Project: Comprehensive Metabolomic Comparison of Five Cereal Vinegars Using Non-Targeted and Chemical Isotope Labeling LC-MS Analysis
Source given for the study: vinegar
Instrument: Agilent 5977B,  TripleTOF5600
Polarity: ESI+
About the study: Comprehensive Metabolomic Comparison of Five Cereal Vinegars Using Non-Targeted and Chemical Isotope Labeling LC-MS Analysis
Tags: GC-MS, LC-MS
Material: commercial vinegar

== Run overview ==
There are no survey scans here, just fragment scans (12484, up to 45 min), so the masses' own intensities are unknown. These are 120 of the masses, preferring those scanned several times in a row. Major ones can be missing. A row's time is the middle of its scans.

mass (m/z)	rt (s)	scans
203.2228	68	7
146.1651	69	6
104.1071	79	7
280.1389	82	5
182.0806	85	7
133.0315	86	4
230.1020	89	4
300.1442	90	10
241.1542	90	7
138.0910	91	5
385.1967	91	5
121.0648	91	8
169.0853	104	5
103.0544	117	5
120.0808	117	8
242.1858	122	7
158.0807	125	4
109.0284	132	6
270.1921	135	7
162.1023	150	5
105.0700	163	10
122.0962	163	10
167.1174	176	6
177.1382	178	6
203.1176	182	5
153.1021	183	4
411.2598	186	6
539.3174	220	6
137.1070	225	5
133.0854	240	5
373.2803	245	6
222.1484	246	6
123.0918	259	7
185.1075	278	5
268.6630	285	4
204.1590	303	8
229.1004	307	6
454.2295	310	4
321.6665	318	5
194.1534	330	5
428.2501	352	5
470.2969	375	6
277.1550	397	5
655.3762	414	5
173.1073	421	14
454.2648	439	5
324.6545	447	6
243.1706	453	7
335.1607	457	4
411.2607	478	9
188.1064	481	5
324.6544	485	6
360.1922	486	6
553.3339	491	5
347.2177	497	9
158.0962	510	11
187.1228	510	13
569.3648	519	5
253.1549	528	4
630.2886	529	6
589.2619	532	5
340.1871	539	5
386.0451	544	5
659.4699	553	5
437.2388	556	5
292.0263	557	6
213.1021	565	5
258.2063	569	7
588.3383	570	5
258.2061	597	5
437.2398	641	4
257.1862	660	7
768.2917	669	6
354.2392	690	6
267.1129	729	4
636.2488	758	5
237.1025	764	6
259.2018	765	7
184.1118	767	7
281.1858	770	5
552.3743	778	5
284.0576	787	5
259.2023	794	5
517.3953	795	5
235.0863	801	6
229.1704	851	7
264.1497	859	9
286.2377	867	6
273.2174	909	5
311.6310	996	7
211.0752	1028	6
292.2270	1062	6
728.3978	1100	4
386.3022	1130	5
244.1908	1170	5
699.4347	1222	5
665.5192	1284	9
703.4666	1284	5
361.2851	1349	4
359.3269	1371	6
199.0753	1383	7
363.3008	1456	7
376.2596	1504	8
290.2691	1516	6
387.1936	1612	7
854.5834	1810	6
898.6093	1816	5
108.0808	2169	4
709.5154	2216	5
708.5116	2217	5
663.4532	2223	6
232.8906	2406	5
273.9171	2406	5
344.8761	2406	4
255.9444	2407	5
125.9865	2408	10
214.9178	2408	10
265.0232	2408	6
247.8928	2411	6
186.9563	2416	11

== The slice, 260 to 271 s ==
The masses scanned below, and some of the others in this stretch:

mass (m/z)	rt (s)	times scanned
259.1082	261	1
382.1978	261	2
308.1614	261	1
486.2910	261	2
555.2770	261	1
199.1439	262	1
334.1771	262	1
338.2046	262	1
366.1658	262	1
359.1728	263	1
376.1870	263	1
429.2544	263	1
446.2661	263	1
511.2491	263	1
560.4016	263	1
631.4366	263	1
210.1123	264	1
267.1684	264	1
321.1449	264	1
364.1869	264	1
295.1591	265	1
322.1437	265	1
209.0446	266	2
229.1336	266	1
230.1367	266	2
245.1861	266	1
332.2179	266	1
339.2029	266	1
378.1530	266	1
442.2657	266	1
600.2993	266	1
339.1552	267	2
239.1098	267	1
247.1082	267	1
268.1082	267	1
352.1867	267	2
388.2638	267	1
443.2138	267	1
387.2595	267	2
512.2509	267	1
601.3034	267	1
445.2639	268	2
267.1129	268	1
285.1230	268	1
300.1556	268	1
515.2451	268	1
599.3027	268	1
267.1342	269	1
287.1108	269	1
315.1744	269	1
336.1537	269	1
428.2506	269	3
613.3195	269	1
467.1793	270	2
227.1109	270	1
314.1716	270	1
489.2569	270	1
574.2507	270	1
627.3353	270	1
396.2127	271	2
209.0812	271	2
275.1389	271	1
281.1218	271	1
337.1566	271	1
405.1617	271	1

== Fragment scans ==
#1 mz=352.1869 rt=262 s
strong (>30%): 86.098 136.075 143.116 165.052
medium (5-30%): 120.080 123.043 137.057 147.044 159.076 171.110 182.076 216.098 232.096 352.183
Composition C17H26N3O5+; not identified further.
Assigned peaks: 352.183 = C17H26N3O5+ precursor; 232.096 = C13H14NO3+; 216.098 = C8H14N3O4+; 165.052 = C4H9N2O5+; 159.076 = C6H11N2O3+; 147.044 = C9H7O2+; 137.057 = C6H7N3O+•; 136.075 = C8H10NO+; 123.043 = C5H5N3O+•; 120.080 = C8H10N+

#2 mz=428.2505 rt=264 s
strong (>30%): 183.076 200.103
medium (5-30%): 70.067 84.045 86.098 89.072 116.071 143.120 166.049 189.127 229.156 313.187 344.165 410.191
C19H34N5O6+; most likely C19H33N5O6 as [M+H]+. No structure assigned.
Possible structures for C19H33N5O6 [M+H]+ (probability): CC(C)CC(NC(=O)C(CCC(N)=O)NC(=O)C(C)N)C(=O)N1CCCC1C(=O)O (in silico): 0.06; CCC(C)C(NC(=O)C(CCC(N)=O)NC(=O)C(C)N)C(=O)N1CCCC1C(=O)O (in silico): 0.06; not listed: 0.88
Assigned peaks: 313.187 = C14H25N4O4+; 229.156 = C11H21N2O3+; 200.103 = C8H14N3O3+; 189.127 = C13H17O+; 183.076 = C8H11N2O3+; 166.049 = C8H8NO3+; 116.071 = C5H10NO2+; 84.045 = C4H6NO+

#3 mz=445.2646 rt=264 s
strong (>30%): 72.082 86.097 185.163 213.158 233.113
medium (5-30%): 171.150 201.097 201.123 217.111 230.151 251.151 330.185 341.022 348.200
Ion formula probably C20H37N4O7+. A better scan would help confirm this.
Assigned peaks: 348.200 = C16H30NO7+ (C4H7N3 lost); 251.151 = C12H19N4O2+; 233.113 = C9H17N2O5+; 230.151 = C10H20N3O3+; 217.111 = C13H15NO2+•; 201.123 = C9H17N2O3+; 171.150 = C9H19N2O+; 86.097 = C5H12N+; 72.082 = C4H10N+

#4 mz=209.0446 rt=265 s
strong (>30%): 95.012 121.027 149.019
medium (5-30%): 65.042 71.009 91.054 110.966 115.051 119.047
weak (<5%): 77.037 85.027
Composition C10H9O5+; not identified further. Much of the strong signal is not assigned to this ion.

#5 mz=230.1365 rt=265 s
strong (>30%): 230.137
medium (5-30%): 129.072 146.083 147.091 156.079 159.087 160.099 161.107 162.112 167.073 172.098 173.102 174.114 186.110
Composition C14H17N2O+; not identified further. The selected precursor is its M+1 isotope peak.

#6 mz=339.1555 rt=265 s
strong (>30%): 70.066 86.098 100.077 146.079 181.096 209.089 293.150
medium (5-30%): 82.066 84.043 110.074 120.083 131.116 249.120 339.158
C16H23N2O6+; most likely C16H22N2O6 as [M+H]+. No structure assigned.
Assigned peaks: 339.158 = C16H23N2O6+ precursor; 293.150 = C15H21N2O4+ (CH2O2 lost); 181.096 = C9H13N2O2+; 100.077 = C5H10NO+; 86.098 = C5H12N+; 84.043 = C4H6NO+; 82.066 = C5H8N+; 70.066 = C4H8N+

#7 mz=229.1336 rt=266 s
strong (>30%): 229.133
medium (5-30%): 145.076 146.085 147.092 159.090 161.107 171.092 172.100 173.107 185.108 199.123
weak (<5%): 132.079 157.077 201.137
C14H17N2O+; most likely C14H16N2O as [M+H]+. No structure assigned.
Assigned peaks: 229.133 = C14H17N2O+ precursor; 199.123 = C13H15N2+ (CH2O lost); 185.108 = C12H13N2+ (C2H4O lost); 173.107 = C11H13N2+ (C3H4O lost); 172.100 = C11H12N2+•; 171.092 = C11H11N2+ (C3H6O lost); 161.107 = C10H13N2+ (C4H4O lost); 157.077 = C10H9N2+ (C4H8O lost); 147.092 = C9H11N2+ (C5H6O lost); 145.076 = C9H9N2+ (C5H8O lost)

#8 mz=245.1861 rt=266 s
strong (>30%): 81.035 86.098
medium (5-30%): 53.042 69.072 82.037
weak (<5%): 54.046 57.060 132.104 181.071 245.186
Composition C12H25N2O3+; not identified further. A better scan would help confirm this. Much of the strong signal is not assigned to this ion.

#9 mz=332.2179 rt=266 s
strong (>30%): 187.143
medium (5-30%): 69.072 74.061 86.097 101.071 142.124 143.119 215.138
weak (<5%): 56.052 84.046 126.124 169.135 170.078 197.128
C15H30N3O5+; most likely C15H29N3O5 as [M+H]+. No structure assigned.
Possible structures for C15H29N3O5 [M+H]+ (probability): Thr-Leu-Val, CC(C)CC(NC(=O)C(N)C(C)O)C(=O)NC(C(=O)O)C(C)C: 0.16; Thr-Ile-Val, CCC(C)C(NC(=O)C(N)C(C)O)C(=O)NC(C(=O)O)C(C)C: 0.11; not listed: 0.73
Assigned peaks: 215.138 = C10H19N2O3+; 187.143 = C9H19N2O2+; 143.119 = C7H15N2O+; 142.124 = C8H16NO+; 101.071 = C4H9N2O+; 86.097 = C5H12N+; 74.061 = C3H8NO+

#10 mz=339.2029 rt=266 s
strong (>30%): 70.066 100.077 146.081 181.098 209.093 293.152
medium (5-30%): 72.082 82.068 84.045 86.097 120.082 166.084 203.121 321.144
Small ions: 146.081 C6H12NO3+, 120.082 C8H10N+, 100.077 C5H10NO+, 86.097 C5H12N+, 84.045 C4H6NO+, 70.066 C4H8N+.

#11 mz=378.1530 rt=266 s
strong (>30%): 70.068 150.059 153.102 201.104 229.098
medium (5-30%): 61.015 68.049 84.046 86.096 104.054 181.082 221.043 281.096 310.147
C15H28N3O4S2+; most likely C15H27N3O4S2 as [M+H]+. No structure assigned.
Possible structures for C15H27N3O4S2 [M+H]+ (probability): Pro-Met-Met, CSCCC(NC(=O)C(CCSC)NC(=O)C1CCCN1)C(=O)O: 0.38; Met-Pro-Met, CSCCC(N)C(=O)N1CCCC1C(=O)NC(CCSC)C(=O)O: 0.22; not listed: 0.40
Assigned peaks: 281.096 = C13H17N2O3S+; 221.043 = C7H13N2O2S2+; 201.104 = C12H13N2O+; 181.082 = C6H17N2S2+; 153.102 = C8H13N2O+; 150.059 = C5H12NO2S+; 86.096 = C5H12N+; 68.049 = C4H6N+

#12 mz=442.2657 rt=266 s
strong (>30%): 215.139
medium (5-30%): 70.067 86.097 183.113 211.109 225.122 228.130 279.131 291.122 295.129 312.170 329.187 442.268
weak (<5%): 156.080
Ion formula probably C20H36N5O6+.
Assigned peaks: 442.268 = C20H36N5O6+ precursor; 329.187 = C19H25N2O3+; 312.170 = C18H22N3O2+; 295.129 = C14H19N2O5+; 279.131 = C9H19N4O6+; 228.130 = C5H18N5O5+; 215.139 = C10H19N2O3+; 211.109 = C10H15N2O3+; 183.113 = C9H15N2O2+; 86.097 = C5H12N+

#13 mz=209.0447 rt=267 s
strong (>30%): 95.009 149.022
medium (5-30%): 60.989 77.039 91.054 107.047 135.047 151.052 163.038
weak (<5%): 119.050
Ion formula probably C10H9O5+. Much of the strong signal is not assigned to this ion.

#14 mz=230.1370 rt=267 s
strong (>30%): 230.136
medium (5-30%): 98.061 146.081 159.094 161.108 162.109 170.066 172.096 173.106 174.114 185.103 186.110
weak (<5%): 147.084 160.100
Ion formula probably C14H17N2O+. The selected precursor is its M+1 isotope peak.

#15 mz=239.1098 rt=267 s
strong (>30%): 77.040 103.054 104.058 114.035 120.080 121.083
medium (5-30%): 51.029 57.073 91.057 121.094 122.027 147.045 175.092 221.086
Ion formula probably C12H16NO4+. The selected precursor is its M+1 isotope peak.

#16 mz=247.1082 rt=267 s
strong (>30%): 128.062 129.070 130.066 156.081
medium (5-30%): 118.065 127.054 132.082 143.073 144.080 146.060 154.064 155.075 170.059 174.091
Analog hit: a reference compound | COC(=O)C1(C)NCCc2c1[nH]c1ccccc21 | [M+H]+ | delta +1.9793 | +O -CH2. So [M+H]+ of C13H14N2O3. The scaffold is a hypothesis.
Assigned peaks: 156.081 = C11H10N+ (C2H5NO3 lost); 146.060 = C9H8NO+; 144.080 = C10H10N+; 143.073 = C10H9N+•; 130.066 = C9H8N+; 129.070 = C10H9+; 128.062 = C10H8+•; 127.054 = C10H7+; 118.065 = C8H8N+

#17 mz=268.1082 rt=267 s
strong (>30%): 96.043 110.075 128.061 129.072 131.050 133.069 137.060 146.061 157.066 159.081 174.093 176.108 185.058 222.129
Not annotated.

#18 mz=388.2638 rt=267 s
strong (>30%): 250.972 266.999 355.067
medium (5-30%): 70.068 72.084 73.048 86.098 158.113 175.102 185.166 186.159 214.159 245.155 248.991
Ion formula probably C18H35N4O5+. The selected precursor is its M+1 isotope peak.

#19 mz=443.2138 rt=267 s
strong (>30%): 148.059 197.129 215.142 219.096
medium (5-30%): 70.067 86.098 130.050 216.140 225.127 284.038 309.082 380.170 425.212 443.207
Ion formula probably C19H31N4O8+.
Assigned peaks: 309.082 = C14H15NO7+•; 225.127 = C16H17O+; 216.140 = C14H18NO+; 197.129 = C10H17N2O2+; 130.050 = C5H8NO3+

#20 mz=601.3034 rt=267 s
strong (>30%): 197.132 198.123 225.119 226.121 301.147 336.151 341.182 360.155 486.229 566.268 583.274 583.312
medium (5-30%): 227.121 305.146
Neutral losses: H2O + NH3 to 566.268.

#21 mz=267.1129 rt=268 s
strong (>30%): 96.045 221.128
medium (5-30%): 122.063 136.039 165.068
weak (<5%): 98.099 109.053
Composition C16H15N2O2+; not identified further. This ion alone may not settle the call.

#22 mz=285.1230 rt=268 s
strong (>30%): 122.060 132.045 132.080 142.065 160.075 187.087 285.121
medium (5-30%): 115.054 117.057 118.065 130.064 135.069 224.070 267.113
C16H17N2O3+; most likely C16H16N2O3 as [M+H]+. No structure assigned.
Assigned peaks: 285.121 = C16H17N2O3+ precursor; 267.113 = C16H15N2O2+ (H2O lost); 224.070 = C14H10NO2+ (C2H7NO lost); 187.087 = C11H11N2O+ (C5H6O2 lost); 160.075 = C10H10NO+; 142.065 = C10H8N+; 135.069 = C8H9NO+•; 132.080 = C9H10N+; 132.045 = C8H6NO+; 130.064 = C9H8N+; 122.060 = C7H8NO+; 118.065 = C8H8N+; 117.057 = C8H7N+•; 115.054 = C9H7+

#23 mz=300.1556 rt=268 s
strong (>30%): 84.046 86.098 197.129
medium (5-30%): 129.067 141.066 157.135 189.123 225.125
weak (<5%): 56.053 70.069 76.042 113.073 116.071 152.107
Ion formula probably C13H22N3O5+. This spectrum alone may not be enough to confirm it.

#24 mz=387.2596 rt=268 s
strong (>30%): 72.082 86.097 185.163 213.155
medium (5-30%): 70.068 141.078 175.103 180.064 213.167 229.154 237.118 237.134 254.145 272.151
Ion formula probably C18H35N4O5+.

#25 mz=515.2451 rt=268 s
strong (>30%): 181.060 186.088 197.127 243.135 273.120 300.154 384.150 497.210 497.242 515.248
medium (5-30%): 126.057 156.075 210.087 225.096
Unassigned.

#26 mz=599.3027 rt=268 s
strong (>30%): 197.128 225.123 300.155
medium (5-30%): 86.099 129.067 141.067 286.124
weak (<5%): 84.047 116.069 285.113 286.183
Ion formula probably C26H43N6O10+. This ion alone may not settle the call.
Assigned peaks: 300.155 = C13H22N3O5+; 225.123 = C11H17N2O3+; 197.128 = C10H17N2O2+; 129.067 = C5H9N2O2+

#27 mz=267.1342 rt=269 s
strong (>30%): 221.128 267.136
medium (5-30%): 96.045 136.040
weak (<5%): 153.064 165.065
C13H19N2O4+; most likely C13H18N2O4 as [M+H]+. No structure assigned.
Possible structures for C13H18N2O4 [M+H]+ (probability): 4-methyl-2-[(2-pyridin-3-yloxyacetyl)amino]pentanoic acid, CC(C)CC(NC(=O)COc1cccnc1)C(=O)O: 0.24; not listed: 0.76
Assigned peaks: 267.136 = C13H19N2O4+ precursor; 221.128 = C12H17N2O2+ (CH2O2 lost); 165.065 = C8H9N2O2+; 136.040 = C7H6NO2+; 96.045 = C5H6NO+

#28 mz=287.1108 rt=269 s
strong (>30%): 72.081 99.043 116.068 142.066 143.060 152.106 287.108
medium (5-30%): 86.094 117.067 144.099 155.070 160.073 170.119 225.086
Ion formula probably C11H20NaO7+. This ion alone may not settle the call. Much of the strong signal is not assigned to this ion.

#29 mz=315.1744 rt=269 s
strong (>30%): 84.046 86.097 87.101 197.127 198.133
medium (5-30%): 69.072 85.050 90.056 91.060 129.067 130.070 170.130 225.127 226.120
Composition C14H24N3O5+; not identified further. The selected precursor is its M+1 isotope peak.

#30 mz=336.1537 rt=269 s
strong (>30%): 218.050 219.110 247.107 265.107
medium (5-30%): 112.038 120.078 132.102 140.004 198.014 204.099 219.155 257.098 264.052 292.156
Not annotated.

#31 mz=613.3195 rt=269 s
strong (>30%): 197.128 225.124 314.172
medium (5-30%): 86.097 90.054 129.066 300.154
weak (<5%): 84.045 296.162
Small ions: 90.054 C3H8NO2+, 86.097 C5H12N+.

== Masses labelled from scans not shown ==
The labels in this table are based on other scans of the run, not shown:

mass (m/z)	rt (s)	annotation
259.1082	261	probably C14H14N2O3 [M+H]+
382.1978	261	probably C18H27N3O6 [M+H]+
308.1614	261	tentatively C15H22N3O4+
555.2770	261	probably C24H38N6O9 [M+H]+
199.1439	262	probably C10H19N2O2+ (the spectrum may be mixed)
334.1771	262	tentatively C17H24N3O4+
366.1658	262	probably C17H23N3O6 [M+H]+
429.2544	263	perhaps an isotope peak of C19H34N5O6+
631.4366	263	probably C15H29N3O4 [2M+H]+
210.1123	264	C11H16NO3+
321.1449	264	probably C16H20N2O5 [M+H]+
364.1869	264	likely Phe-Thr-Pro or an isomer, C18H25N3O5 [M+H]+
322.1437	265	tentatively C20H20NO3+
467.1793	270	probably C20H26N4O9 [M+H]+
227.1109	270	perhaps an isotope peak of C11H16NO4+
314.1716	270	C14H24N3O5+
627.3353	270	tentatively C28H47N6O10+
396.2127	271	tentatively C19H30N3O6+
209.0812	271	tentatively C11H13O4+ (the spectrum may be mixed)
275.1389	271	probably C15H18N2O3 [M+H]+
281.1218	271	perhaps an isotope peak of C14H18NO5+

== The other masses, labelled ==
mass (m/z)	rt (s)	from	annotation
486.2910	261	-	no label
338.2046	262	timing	probably [M+Na]+ of the molecule that gives 631.4366 (C15H29N3O4)
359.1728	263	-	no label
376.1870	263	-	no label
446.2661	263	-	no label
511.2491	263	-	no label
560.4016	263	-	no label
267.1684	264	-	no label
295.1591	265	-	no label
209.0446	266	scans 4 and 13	probably C10H9O5+ (the spectrum may be mixed)
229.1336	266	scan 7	probably C14H16N2O [M+H]+
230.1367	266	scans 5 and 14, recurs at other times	perhaps an isotope peak of C14H17N2O+ (perhaps background, or a peak's tail)
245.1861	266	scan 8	probably C12H25N2O3+ (the spectrum may be mixed)
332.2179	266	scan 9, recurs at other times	probably C15H29N3O5 [M+H]+ (perhaps background, or a peak's tail)
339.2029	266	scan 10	no label
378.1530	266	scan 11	probably C15H27N3O4S2 [M+H]+
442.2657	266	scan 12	tentatively C20H36N5O6+
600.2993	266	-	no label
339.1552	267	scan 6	probably C16H22N2O6 [M+H]+
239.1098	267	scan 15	perhaps an isotope peak of C12H16NO4+
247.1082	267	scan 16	probably C13H14N2O3 [M+H]+
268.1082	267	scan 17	no label
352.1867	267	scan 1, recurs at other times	C17H26N3O5+ (perhaps background, or a peak's tail)
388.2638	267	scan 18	perhaps an isotope peak of C18H35N4O5+
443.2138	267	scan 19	tentatively C19H31N4O8+
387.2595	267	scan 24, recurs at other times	tentatively C18H35N4O5+ (perhaps background, or a peak's tail)
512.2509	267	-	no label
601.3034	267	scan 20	no label
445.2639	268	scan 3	tentatively C20H37N4O7+
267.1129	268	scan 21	probably C16H15N2O2+
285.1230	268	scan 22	probably C16H16N2O3 [M+H]+
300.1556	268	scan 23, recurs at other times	tentatively C13H22N3O5+ (perhaps background, or a peak's tail)
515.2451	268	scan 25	no label
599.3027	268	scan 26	tentatively C26H43N6O10+
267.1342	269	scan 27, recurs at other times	probably C13H18N2O4 [M+H]+ (perhaps background, or a peak's tail)
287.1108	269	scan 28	tentatively C11H20NaO7+ (the spectrum may be mixed)
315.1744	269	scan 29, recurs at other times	perhaps an isotope peak of C14H24N3O5+ (perhaps background, or a peak's tail)
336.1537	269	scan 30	no label
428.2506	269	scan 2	probably C19H33N5O6 [M+H]+
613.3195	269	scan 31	no label
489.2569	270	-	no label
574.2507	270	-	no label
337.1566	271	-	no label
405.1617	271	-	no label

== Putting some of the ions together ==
- At 263 s, 2 masses probably come from one molecule, C15H29N3O4: 631.4366 [2M+H]+ and 338.2046 [M+Na]+.